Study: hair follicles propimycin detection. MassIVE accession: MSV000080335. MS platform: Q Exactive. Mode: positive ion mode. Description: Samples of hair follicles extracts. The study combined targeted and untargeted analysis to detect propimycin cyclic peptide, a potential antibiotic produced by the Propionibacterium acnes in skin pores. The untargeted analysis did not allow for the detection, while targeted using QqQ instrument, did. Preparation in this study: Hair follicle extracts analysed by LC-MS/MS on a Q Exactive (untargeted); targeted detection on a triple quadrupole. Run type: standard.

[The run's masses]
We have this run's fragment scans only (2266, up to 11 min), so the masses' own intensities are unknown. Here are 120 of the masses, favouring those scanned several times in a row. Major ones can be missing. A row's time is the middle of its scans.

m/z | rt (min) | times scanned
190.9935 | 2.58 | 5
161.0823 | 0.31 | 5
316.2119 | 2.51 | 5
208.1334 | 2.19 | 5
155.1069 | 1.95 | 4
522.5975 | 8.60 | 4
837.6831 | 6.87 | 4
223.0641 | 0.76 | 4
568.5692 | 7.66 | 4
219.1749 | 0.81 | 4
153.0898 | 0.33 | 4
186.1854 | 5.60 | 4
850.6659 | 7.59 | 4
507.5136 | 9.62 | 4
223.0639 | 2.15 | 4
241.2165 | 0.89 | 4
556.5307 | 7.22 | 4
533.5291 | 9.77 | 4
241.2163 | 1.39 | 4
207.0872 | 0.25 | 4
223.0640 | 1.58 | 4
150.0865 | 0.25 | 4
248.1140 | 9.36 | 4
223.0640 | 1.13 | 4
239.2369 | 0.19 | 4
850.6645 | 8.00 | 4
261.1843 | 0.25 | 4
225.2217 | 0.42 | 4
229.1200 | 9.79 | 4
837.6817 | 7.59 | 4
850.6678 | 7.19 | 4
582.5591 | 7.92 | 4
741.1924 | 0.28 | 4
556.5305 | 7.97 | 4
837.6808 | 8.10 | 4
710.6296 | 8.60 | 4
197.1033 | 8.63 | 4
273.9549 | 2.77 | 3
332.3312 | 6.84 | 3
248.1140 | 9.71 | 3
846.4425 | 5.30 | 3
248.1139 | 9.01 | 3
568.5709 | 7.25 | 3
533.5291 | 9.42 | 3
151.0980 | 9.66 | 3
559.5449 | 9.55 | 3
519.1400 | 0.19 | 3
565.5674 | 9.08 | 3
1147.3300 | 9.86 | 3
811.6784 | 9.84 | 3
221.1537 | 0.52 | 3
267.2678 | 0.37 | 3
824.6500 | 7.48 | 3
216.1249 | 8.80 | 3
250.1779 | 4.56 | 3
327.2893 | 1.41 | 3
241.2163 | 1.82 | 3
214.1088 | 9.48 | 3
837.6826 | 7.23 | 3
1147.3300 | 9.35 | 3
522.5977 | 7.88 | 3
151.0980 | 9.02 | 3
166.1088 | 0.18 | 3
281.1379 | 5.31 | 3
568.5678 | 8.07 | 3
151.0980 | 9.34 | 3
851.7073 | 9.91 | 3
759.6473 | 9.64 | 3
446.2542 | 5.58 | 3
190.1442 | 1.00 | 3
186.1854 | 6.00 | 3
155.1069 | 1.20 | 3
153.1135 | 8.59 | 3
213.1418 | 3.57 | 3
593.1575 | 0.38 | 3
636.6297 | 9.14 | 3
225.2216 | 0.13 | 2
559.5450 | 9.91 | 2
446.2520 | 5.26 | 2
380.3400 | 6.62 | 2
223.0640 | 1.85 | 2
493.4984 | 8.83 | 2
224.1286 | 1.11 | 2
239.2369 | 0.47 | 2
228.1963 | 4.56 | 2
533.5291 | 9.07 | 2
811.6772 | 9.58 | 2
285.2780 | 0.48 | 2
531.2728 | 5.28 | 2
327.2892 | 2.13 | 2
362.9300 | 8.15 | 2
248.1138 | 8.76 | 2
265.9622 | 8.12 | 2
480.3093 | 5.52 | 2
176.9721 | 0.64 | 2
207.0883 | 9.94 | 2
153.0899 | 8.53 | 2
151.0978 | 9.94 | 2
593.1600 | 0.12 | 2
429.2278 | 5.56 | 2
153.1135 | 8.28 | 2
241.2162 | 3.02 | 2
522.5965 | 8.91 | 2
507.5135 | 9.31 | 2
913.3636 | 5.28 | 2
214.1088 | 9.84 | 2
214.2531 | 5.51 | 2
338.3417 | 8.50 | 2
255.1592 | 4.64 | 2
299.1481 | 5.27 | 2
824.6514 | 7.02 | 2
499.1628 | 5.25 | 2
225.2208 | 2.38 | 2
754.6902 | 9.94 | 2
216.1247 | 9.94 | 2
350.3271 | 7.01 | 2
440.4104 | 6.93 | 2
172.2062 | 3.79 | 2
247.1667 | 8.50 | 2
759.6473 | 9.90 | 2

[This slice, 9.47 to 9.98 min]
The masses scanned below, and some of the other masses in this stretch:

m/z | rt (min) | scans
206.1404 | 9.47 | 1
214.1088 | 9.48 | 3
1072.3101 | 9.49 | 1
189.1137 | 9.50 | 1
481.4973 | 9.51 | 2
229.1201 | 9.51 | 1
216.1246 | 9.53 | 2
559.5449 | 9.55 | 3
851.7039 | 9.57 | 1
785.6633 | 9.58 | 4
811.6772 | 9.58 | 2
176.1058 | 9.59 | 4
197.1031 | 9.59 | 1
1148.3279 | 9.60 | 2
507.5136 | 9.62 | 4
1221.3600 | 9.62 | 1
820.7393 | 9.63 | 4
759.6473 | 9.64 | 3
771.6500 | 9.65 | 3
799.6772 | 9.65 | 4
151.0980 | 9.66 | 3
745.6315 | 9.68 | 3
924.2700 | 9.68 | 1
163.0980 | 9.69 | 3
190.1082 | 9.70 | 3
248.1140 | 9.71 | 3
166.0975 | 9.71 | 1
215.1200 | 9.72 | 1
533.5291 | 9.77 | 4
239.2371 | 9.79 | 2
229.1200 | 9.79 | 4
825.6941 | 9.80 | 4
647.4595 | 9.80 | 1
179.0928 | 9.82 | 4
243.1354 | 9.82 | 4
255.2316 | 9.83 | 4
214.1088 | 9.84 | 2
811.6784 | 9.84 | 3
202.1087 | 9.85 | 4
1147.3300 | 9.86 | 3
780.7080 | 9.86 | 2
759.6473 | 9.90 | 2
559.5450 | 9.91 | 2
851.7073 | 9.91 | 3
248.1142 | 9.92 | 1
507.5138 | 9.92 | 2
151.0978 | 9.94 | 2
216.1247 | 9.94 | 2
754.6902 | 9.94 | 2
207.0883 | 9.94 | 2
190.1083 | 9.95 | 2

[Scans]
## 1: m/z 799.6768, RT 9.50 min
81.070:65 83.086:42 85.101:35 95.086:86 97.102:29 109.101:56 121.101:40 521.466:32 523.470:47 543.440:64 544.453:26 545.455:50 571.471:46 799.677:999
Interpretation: By mass alone: 121.101 C9H13+, 109.101 C8H13+, 97.102 C7H13+, 95.086 C7H11+, 85.101 C6H13+, 83.086 C6H11+, 81.070 C6H9+.

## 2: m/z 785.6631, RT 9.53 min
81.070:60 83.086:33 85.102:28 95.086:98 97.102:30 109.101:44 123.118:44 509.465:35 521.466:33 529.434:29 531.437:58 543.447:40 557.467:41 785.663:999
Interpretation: C48H90NaO6+; most likely C48H90O6 as [M+Na]+. No structure assigned. Confidence 0.87. Class: Glycerolipids.
Fragment ions:
  m/z 81.070 C6H9+
  m/z 83.086 C6H11+
  m/z 85.102 C6H13+
  m/z 95.086 C7H11+
  m/z 97.102 C7H13+
  m/z 109.101 C8H13+
  m/z 123.118 C9H15+
  m/z 521.466 C35H62NaO+
  m/z 785.663 C48H90NaO6+ (precursor)

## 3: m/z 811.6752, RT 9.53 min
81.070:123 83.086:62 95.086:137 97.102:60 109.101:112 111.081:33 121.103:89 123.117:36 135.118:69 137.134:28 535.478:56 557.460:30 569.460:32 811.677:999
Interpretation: Tentative composition C50H92NaO6+.
Fragment ions:
  m/z 81.070 C6H9+
  m/z 83.086 C6H11+
  m/z 95.086 C7H11+
  m/z 97.102 C7H13+
  m/z 109.101 C8H13+
  m/z 111.081 C7H11O+
  m/z 121.103 C9H13+
  m/z 123.117 C9H15+
  m/z 137.134 C10H17+
  m/z 557.460 C36H61O4+
  m/z 811.677 C50H92NaO6+ (precursor)

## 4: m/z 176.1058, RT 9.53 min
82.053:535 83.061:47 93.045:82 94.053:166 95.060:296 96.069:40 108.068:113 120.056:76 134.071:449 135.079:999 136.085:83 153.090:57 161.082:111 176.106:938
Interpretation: Tentative composition C9H15NNaO+. This ion alone may not settle the call. Confidence 0.73.
Fragment ions:
  m/z 135.079 C7H12NaO+
  m/z 176.106 C9H15NNaO+ (precursor)

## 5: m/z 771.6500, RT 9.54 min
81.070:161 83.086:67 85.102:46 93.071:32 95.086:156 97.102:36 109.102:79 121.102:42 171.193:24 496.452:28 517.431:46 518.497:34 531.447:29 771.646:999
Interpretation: Tentative composition C49H87O6+.
Fragment ions:
  m/z 81.070 C6H9+
  m/z 83.086 C6H11+
  m/z 85.102 C6H13+
  m/z 93.071 C7H9+
  m/z 95.086 C7H11+
  m/z 97.102 C7H13+
  m/z 109.102 C8H13+
  m/z 121.102 C9H13+
  m/z 771.646 C49H87O6+ (precursor)

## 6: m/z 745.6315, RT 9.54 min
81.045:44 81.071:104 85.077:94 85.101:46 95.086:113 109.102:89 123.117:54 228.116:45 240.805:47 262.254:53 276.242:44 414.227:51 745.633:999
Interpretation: Tentative composition C45H86NaO6+.
Fragment ions:
  m/z 81.071 C6H9+
  m/z 85.101 C6H13+
  m/z 95.086 C7H11+
  m/z 109.102 C8H13+
  m/z 123.117 C9H15+
  m/z 745.633 C45H86NaO6+ (precursor)

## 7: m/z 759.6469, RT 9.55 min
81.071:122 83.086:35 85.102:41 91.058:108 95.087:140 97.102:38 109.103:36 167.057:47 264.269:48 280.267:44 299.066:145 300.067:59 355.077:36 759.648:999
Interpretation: Tentative composition C46H88NaO6+.

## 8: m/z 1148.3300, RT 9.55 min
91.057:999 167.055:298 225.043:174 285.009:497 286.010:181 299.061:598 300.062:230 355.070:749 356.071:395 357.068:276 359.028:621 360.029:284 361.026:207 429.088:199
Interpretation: Reads as siloxane background ion. Confidence 0.95.

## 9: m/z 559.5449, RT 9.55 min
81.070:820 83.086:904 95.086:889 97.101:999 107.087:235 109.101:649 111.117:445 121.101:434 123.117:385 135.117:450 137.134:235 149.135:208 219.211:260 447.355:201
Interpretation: Tentative formulas, best first: C38H71O2+, score 0.67. Assuming C38H71O2+: fragment formulas: 219.211 C16H27+, 135.117 C10H15+, 123.117 C9H15+, 121.101 C9H13+, 111.117 C8H15+, 109.101 C8H13+, 107.087 C8H11+, 97.101 C7H13+, 95.086 C7H11+, 83.086 C6H11+, 81.070 C6H9+.

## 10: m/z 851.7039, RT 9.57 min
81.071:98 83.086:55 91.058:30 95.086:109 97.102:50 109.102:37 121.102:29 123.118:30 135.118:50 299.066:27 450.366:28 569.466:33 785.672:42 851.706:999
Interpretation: By mass alone: 135.118 C10H15+, 123.118 C9H15+, 121.102 C9H13+, 109.102 C8H13+, 97.102 C7H13+, 95.086 C7H11+, 83.086 C6H11+, 81.071 C6H9+.

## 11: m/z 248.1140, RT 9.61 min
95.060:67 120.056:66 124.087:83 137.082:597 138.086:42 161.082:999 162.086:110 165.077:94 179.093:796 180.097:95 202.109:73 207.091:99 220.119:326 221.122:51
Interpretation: Tentative composition C11H14N5O2+. Confidence 0.61.
Fragment ions:
  m/z 95.060 C5H7N2+
  m/z 120.056 C6H6N3+
  m/z 124.087 C6H10N3+
  m/z 137.082 C6H9N4+
  m/z 161.082 C8H9N4+
  m/z 165.077 C7H9N4O+
  m/z 179.093 C8H11N4O+
  m/z 202.109 C10H12N5+
  m/z 220.119 C10H14N5O+

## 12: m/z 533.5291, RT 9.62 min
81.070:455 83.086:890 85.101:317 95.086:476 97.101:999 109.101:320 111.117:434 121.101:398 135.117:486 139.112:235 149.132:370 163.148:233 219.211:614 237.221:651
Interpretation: C36H69O2+; most likely C36H68O2 as [M+H]+. No structure assigned. Confidence 0.75. Class: Fatty Acyls.
Structure candidates for C36H68O2 [M+H]+, most likely first:
  [(Z)-icos-8-enyl] (Z)-hexadec-6-enoate, CCCCCCCCCC=CCCCCC(=O)OCCCCCCCC=CCCCCCCCCCCC: 44%
  none of these: 56%
Fragment ions:
  m/z 81.070 C6H9+
  m/z 83.086 C6H11+
  m/z 85.101 C6H13+
  m/z 95.086 C7H11+
  m/z 97.101 C7H13+
  m/z 109.101 C8H13+
  m/z 111.117 C8H15+
  m/z 121.101 C9H13+
  m/z 135.117 C10H15+
  m/z 139.112 C9H15O+
  m/z 149.132 C11H17+
  m/z 163.148 C12H19+
  m/z 219.211 C16H27+
  m/z 237.221 C16H29O+

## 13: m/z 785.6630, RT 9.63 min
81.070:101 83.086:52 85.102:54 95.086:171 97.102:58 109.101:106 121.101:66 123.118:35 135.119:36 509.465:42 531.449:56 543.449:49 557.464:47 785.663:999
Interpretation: C48H90NaO6+; most likely C48H90O6 as [M+Na]+. No structure assigned. Confidence 0.88. Class: Glycerolipids.
Fragment ions:
  m/z 81.070 C6H9+
  m/z 83.086 C6H11+
  m/z 85.102 C6H13+
  m/z 95.086 C7H11+
  m/z 97.102 C7H13+
  m/z 109.101 C8H13+
  m/z 121.101 C9H13+
  m/z 123.118 C9H15+
  m/z 785.663 C48H90NaO6+ (precursor)

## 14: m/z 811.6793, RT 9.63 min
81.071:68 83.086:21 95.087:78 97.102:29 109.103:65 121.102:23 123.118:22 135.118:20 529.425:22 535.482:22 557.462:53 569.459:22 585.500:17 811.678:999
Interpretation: Tentative composition C50H92NaO6+.
Fragment ions:
  m/z 81.071 C6H9+
  m/z 83.086 C6H11+
  m/z 95.087 C7H11+
  m/z 97.102 C7H13+
  m/z 121.102 C9H13+
  m/z 135.118 C10H15+
  m/z 535.482 C36H64NaO+
  m/z 811.678 C50H92NaO6+ (precursor)

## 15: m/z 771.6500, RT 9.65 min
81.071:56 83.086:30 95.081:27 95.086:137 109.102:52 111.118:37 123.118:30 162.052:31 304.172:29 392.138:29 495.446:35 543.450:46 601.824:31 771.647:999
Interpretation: Tentative composition C47H88NaO6+. A better scan would help confirm this. Confidence 0.61.
Fragment ions:
  m/z 81.071 C6H9+
  m/z 83.086 C6H11+
  m/z 95.086 C7H11+
  m/z 109.102 C8H13+
  m/z 111.118 C8H15+
  m/z 123.118 C9H15+
  m/z 771.647 C47H88NaO6+ (precursor)

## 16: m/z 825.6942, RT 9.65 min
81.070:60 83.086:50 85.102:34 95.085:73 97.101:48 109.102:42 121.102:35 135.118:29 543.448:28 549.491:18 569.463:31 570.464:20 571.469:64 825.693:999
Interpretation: Tentative composition C51H94NaO6+. Confidence 0.63. Class: Glycerolipids.
Fragment ions:
  m/z 81.070 C6H9+
  m/z 83.086 C6H11+
  m/z 85.102 C6H13+
  m/z 95.085 C7H11+
  m/z 97.101 C7H13+
  m/z 109.102 C8H13+
  m/z 121.102 C9H13+
  m/z 135.118 C10H15+
  m/z 549.491 C35H65O4+
  m/z 825.693 C51H94NaO6+ (precursor)

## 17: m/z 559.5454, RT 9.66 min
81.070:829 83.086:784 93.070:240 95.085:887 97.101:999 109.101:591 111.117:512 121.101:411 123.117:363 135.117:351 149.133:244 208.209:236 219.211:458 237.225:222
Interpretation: Tentative formulas, best first: C38H71O2+, score 0.75. Assuming C38H71O2+: assigned product ions: 219.211 C16H27+, 149.133 C11H17+, 135.117 C10H15+, 123.117 C9H15+, 121.101 C9H13+, 111.117 C8H15+, 109.101 C8H13+, 97.101 C7H13+, 95.085 C7H11+, 93.070 C7H9+, 83.086 C6H11+, 81.070 C6H9+.

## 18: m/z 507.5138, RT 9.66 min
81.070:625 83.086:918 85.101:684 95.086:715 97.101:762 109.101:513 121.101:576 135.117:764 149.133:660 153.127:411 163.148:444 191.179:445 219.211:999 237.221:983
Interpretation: C34H67O2+; most likely C34H66O2 as [M+H]+. No structure assigned. Confidence 0.74.
Structure candidates for C34H66O2 [M+H]+, most likely first:
  CCCCCCCCC=CCCCCCC(=O)OCCCCCCCCCCCCCCCCCC (in silico): 13%
  none of these: 87%
Fragment ions:
  m/z 81.070 C6H9+
  m/z 83.086 C6H11+
  m/z 85.101 C6H13+
  m/z 95.086 C7H11+
  m/z 97.101 C7H13+
  m/z 109.101 C8H13+
  m/z 121.101 C9H13+
  m/z 135.117 C10H15+
  m/z 149.133 C11H17+
  m/z 153.127 C10H17O+
  m/z 163.148 C12H19+
  m/z 191.179 C14H23+
  m/z 219.211 C16H27+
  m/z 237.221 C16H29O+

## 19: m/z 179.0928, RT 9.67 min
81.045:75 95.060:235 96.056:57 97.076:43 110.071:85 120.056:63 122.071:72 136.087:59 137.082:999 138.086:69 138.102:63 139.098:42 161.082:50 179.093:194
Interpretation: C8H11N4O+; most likely C8H10N4O as [M+H]+. No structure assigned. Confidence 0.84.
Fragment ions:
  m/z 81.045 C4H5N2+
  m/z 95.060 C5H7N2+
  m/z 96.056 C4H6N3+
  m/z 97.076 C5H9N2+
  m/z 110.071 C5H8N3+
  m/z 120.056 C6H6N3+
  m/z 122.071 C6H8N3+
  m/z 136.087 C7H10N3+
  m/z 137.082 C6H9N4+
  m/z 161.082 C8H9N4+
  m/z 179.093 C8H11N4O+ (precursor)

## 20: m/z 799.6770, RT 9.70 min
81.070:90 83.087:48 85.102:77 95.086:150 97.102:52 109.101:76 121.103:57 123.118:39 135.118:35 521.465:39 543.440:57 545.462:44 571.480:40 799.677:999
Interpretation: By mass alone: 135.118 C10H15+, 109.101 C8H13+, 97.102 C7H13+, 95.086 C7H11+, 85.102 C6H13+, 83.087 C6H11+, 81.070 C6H9+.

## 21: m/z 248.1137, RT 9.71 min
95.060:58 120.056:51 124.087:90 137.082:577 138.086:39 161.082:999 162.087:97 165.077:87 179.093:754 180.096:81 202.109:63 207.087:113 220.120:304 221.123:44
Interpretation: Tentative composition C11H14N5O2+. Confidence 0.61.
Fragment ions:
  m/z 95.060 C5H7N2+
  m/z 120.056 C6H6N3+
  m/z 124.087 C6H10N3+
  m/z 137.082 C6H9N4+
  m/z 161.082 C8H9N4+
  m/z 165.077 C7H9N4O+
  m/z 179.093 C8H11N4O+
  m/z 202.109 C10H12N5+
  m/z 207.087 C9H11N4O2+
  m/z 220.120 C10H14N5O+

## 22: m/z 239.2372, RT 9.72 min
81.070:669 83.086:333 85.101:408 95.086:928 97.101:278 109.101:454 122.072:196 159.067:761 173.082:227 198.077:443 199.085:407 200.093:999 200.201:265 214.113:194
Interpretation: The ion is C16H31O+. Much of the strong signal is not assigned to this ion.

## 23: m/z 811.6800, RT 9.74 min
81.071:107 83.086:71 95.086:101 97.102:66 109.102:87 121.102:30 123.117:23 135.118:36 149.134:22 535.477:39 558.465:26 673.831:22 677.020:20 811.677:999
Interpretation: Tentative composition C50H92NaO6+.
Fragment ions:
  m/z 81.071 C6H9+
  m/z 83.086 C6H11+
  m/z 95.086 C7H11+
  m/z 97.102 C7H13+
  m/z 109.102 C8H13+
  m/z 121.102 C9H13+
  m/z 123.117 C9H15+
  m/z 135.118 C10H15+
  m/z 811.677 C50H92NaO6+ (precursor)

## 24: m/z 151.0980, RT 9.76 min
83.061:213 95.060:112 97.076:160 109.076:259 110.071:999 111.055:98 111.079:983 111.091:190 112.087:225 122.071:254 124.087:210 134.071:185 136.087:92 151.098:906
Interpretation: The ion is C7H11N4+. Confidence 0.99.
Fragment ions:
  m/z 83.061 C4H7N2+
  m/z 95.060 C5H7N2+
  m/z 97.076 C5H9N2+
  m/z 109.076 C6H9N2+
  m/z 110.071 C5H8N3+
  m/z 111.091 C6H11N2+
  m/z 112.087 C5H10N3+
  m/z 122.071 C6H8N3+
  m/z 124.087 C6H10N3+
  m/z 134.071 C7H8N3+
  m/z 151.098 C7H11N4+ (precursor)

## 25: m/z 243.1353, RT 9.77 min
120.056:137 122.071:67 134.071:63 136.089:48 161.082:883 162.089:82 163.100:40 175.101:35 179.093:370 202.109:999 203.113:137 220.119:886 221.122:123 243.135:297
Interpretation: The ion is C12H15N6+. This ion alone may not settle the call. Confidence 0.97.
Fragment ions:
  m/z 120.056 C6H6N3+
  m/z 122.071 C6H8N3+
  m/z 134.071 C7H8N3+
  m/z 161.082 C8H9N4+
  m/z 202.109 C10H12N5+
  m/z 243.135 C12H15N6+ (precursor)

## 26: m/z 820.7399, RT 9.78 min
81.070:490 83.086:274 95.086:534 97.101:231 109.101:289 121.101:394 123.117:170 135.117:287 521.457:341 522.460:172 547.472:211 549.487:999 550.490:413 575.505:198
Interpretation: [M+NH4]+ of TG 48:2, C51H94O6 (rule-based lipid annotation).
Fragment ions:
  m/z 81.070 C6H9+
  m/z 83.086 C6H11+
  m/z 95.086 C7H11+
  m/z 97.101 C7H13+
  m/z 109.101 C8H13+
  m/z 121.101 C9H13+
  m/z 123.117 C9H15+
  m/z 135.117 C10H15+
  m/z 521.457 C33H61O4+
  m/z 547.472 C35H63O4+
  m/z 549.487 C35H65O4+
  m/z 575.505 C37H67O4+

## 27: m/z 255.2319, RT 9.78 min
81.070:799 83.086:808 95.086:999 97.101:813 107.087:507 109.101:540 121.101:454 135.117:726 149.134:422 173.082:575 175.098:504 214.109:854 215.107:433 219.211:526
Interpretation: The ion is C16H31O2+. Confidence 1.00.
Structure candidates for C16H32O3 [M+H-H2O]+, most likely first:
  16-hydroxypalmitic acid, O=C(O)CCCCCCCCCCCCCCCO: 14%
  none of these: 86%
Fragment ions:
  m/z 81.070 C6H9+
  m/z 83.086 C6H11+
  m/z 95.086 C7H11+
  m/z 97.101 C7H13+
  m/z 107.087 C8H11+
  m/z 109.101 C8H13+
  m/z 121.101 C9H13+
  m/z 135.117 C10H15+
  m/z 219.211 C16H27+

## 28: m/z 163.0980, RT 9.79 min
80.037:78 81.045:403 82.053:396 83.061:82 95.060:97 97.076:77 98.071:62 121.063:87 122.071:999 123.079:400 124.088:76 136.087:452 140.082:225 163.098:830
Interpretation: The ion is C8H11N4+. Confidence 1.00.
Fragment ions:
  m/z 81.045 C4H5N2+
  m/z 83.061 C4H7N2+
  m/z 95.060 C5H7N2+
  m/z 97.076 C5H9N2+
  m/z 98.071 C4H8N3+
  m/z 122.071 C6H8N3+
  m/z 124.088 C6H10N3+
  m/z 136.087 C7H10N3+
  m/z 163.098 C8H11N4+ (precursor)

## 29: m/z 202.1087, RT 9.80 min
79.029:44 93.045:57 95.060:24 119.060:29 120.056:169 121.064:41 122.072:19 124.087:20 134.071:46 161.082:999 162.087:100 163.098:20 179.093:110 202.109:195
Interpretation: The ion is C10H12N5+. Confidence 0.99.
Fragment ions:
  m/z 79.029 C4H3N2+
  m/z 93.045 C5H5N2+
  m/z 120.056 C6H6N3+
  m/z 134.071 C7H8N3+
  m/z 161.082 C8H9N4+
  m/z 202.109 C10H12N5+ (precursor)

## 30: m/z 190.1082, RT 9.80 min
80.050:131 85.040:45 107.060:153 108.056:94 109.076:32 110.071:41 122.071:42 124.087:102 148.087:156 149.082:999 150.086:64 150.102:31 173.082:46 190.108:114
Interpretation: The ion is C9H12N5+. Confidence 0.97.
Fragment ions:
  m/z 80.050 C5H6N+
  m/z 107.060 C6H7N2+
  m/z 108.056 C5H6N3+
  m/z 110.071 C5H8N3+
  m/z 122.071 C6H8N3+
  m/z 124.087 C6H10N3+
  m/z 148.087 C8H10N3+
  m/z 149.082 C7H9N4+
  m/z 173.082 C9H9N4+
  m/z 190.108 C9H12N5+ (precursor)

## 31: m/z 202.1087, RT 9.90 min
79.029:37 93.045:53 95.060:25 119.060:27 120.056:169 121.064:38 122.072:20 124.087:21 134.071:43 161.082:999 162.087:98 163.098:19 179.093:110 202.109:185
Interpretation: The ion is C10H12N5+. Confidence 0.99.
Fragment ions:
  m/z 93.045 C5H5N2+
  m/z 120.056 C6H6N3+
  m/z 134.071 C7H8N3+
  m/z 161.082 C8H9N4+
  m/z 202.109 C10H12N5+ (precursor)

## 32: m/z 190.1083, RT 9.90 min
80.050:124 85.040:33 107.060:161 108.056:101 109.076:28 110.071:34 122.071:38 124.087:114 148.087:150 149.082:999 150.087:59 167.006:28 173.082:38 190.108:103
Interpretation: The ion is C9H12N5+. Confidence 0.99.
Fragment ions:
  m/z 80.050 C5H6N+
  m/z 107.060 C6H7N2+
  m/z 108.056 C5H6N3+
  m/z 124.087 C6H10N3+
  m/z 148.087 C8H10N3+
  m/z 149.082 C7H9N4+
  m/z 190.108 C9H12N5+ (precursor)

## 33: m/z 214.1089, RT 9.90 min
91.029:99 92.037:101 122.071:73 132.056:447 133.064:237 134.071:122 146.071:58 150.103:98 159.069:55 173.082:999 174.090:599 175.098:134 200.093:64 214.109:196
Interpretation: The ion is C11H12N5+. Confidence 0.96.
Fragment ions:
  m/z 91.029 C5H3N2+
  m/z 122.071 C6H8N3+
  m/z 132.056 C7H6N3+
  m/z 134.071 C7H8N3+
  m/z 146.071 C8H8N3+
  m/z 173.082 C9H9N4+
  m/z 175.098 C9H11N4+
  m/z 200.093 C10H10N5+
  m/z 214.109 C11H12N5+ (precursor)

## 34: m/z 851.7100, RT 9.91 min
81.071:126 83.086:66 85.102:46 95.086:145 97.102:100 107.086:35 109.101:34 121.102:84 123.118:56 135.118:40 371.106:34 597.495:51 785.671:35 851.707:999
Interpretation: Tentative composition C53H96NaO6+.
Fragment ions:
  m/z 81.071 C6H9+
  m/z 83.086 C6H11+
  m/z 85.102 C6H13+
  m/z 95.086 C7H11+
  m/z 97.102 C7H13+
  m/z 107.086 C8H11+
  m/z 109.101 C8H13+
  m/z 121.102 C9H13+
  m/z 123.118 C9H15+
  m/z 135.118 C10H15+
  m/z 785.671 C50H89O6+
  m/z 851.707 C53H96NaO6+ (precursor)

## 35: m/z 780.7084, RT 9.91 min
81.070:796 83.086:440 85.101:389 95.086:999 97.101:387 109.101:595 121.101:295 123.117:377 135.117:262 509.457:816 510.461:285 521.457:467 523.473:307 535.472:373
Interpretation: Lipid: TG 45:1 (C48H90O6, [M+NH4]+).
Fragment ions:
  m/z 81.070 C6H9+
  m/z 83.086 C6H11+
  m/z 85.101 C6H13+
  m/z 95.086 C7H11+
  m/z 97.101 C7H13+
  m/z 109.101 C8H13+
  m/z 121.101 C9H13+
  m/z 123.117 C9H15+
  m/z 135.117 C10H15+
  m/z 509.457 C32H61O4+
  m/z 521.457 C33H61O4+
  m/z 523.473 C33H63O4+
  m/z 535.472 C34H63O4+

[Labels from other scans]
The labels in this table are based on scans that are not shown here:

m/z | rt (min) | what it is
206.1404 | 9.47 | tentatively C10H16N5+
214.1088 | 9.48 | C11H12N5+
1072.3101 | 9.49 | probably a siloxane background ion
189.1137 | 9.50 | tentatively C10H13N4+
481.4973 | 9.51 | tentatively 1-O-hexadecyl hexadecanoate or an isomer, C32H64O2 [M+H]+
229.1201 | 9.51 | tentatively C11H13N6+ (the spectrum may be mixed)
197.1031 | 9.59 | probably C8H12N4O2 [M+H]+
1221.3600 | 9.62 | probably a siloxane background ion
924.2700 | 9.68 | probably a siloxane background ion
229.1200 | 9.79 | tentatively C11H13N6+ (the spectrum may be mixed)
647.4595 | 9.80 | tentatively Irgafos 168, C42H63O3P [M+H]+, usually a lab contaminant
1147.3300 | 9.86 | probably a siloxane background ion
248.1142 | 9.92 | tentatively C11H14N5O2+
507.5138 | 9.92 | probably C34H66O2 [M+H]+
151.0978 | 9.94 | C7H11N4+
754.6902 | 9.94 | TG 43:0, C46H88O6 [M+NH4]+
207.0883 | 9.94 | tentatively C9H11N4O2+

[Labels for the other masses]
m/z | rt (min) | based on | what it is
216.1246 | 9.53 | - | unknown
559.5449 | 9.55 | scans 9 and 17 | unknown
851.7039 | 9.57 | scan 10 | unknown
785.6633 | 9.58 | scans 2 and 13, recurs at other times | probably C48H90O6 [M+Na]+ (perhaps background, or a peak's tail)
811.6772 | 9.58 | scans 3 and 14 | tentatively C50H92NaO6+
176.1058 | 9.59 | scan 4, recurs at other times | tentatively C9H15NNaO+ (perhaps background, or a peak's tail)
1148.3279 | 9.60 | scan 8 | probably a siloxane background ion
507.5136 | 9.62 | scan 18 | probably C34H66O2 [M+H]+
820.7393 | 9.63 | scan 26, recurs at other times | TG 48:2, C51H94O6 [M+NH4]+ (perhaps background, or a peak's tail)
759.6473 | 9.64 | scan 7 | tentatively C46H88NaO6+
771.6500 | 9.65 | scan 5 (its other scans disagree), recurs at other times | tentatively C49H87O6+ (perhaps background, or a peak's tail)
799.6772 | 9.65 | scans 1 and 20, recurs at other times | unknown (perhaps background, or a peak's tail)
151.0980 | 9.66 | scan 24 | C7H11N4+
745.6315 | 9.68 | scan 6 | tentatively C45H86NaO6+
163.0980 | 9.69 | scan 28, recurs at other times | C8H11N4+ (perhaps background, or a peak's tail)
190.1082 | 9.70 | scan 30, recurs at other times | C9H12N5+ (perhaps background, or a peak's tail)
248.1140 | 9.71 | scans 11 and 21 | tentatively C11H14N5O2+
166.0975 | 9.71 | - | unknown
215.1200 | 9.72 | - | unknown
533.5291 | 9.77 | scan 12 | probably C36H68O2 [M+H]+
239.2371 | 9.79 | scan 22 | probably C16H31O+ (the spectrum may be mixed)
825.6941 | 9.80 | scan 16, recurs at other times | tentatively C51H94NaO6+ (perhaps background, or a peak's tail)
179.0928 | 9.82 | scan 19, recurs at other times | probably C8H10N4O [M+H]+ (perhaps background, or a peak's tail)
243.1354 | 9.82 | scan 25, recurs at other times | probably C12H15N6+ (perhaps background, or a peak's tail)
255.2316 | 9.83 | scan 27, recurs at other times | C16H31O2+ (perhaps background, or a peak's tail)
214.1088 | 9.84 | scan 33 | C11H12N5+
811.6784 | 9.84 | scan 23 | tentatively C50H92NaO6+
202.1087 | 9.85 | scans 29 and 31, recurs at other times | C10H12N5+ (perhaps background, or a peak's tail)
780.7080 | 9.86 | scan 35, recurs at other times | TG 45:1, C48H90O6 [M+NH4]+ (perhaps background, or a peak's tail)
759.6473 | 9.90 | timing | probably [M+Na]+ of the molecule that gives 754.6902 (TG 43:0)
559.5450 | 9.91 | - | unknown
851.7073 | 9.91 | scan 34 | tentatively C53H96NaO6+
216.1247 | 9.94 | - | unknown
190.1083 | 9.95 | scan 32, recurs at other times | C9H12N5+ (perhaps background, or a peak's tail)

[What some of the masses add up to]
- At 9.94 min, 2 masses probably come from one molecule, TG 43:0 (C46H88O6): 754.6902 [M+NH4]+ and 759.6473 [M+Na]+.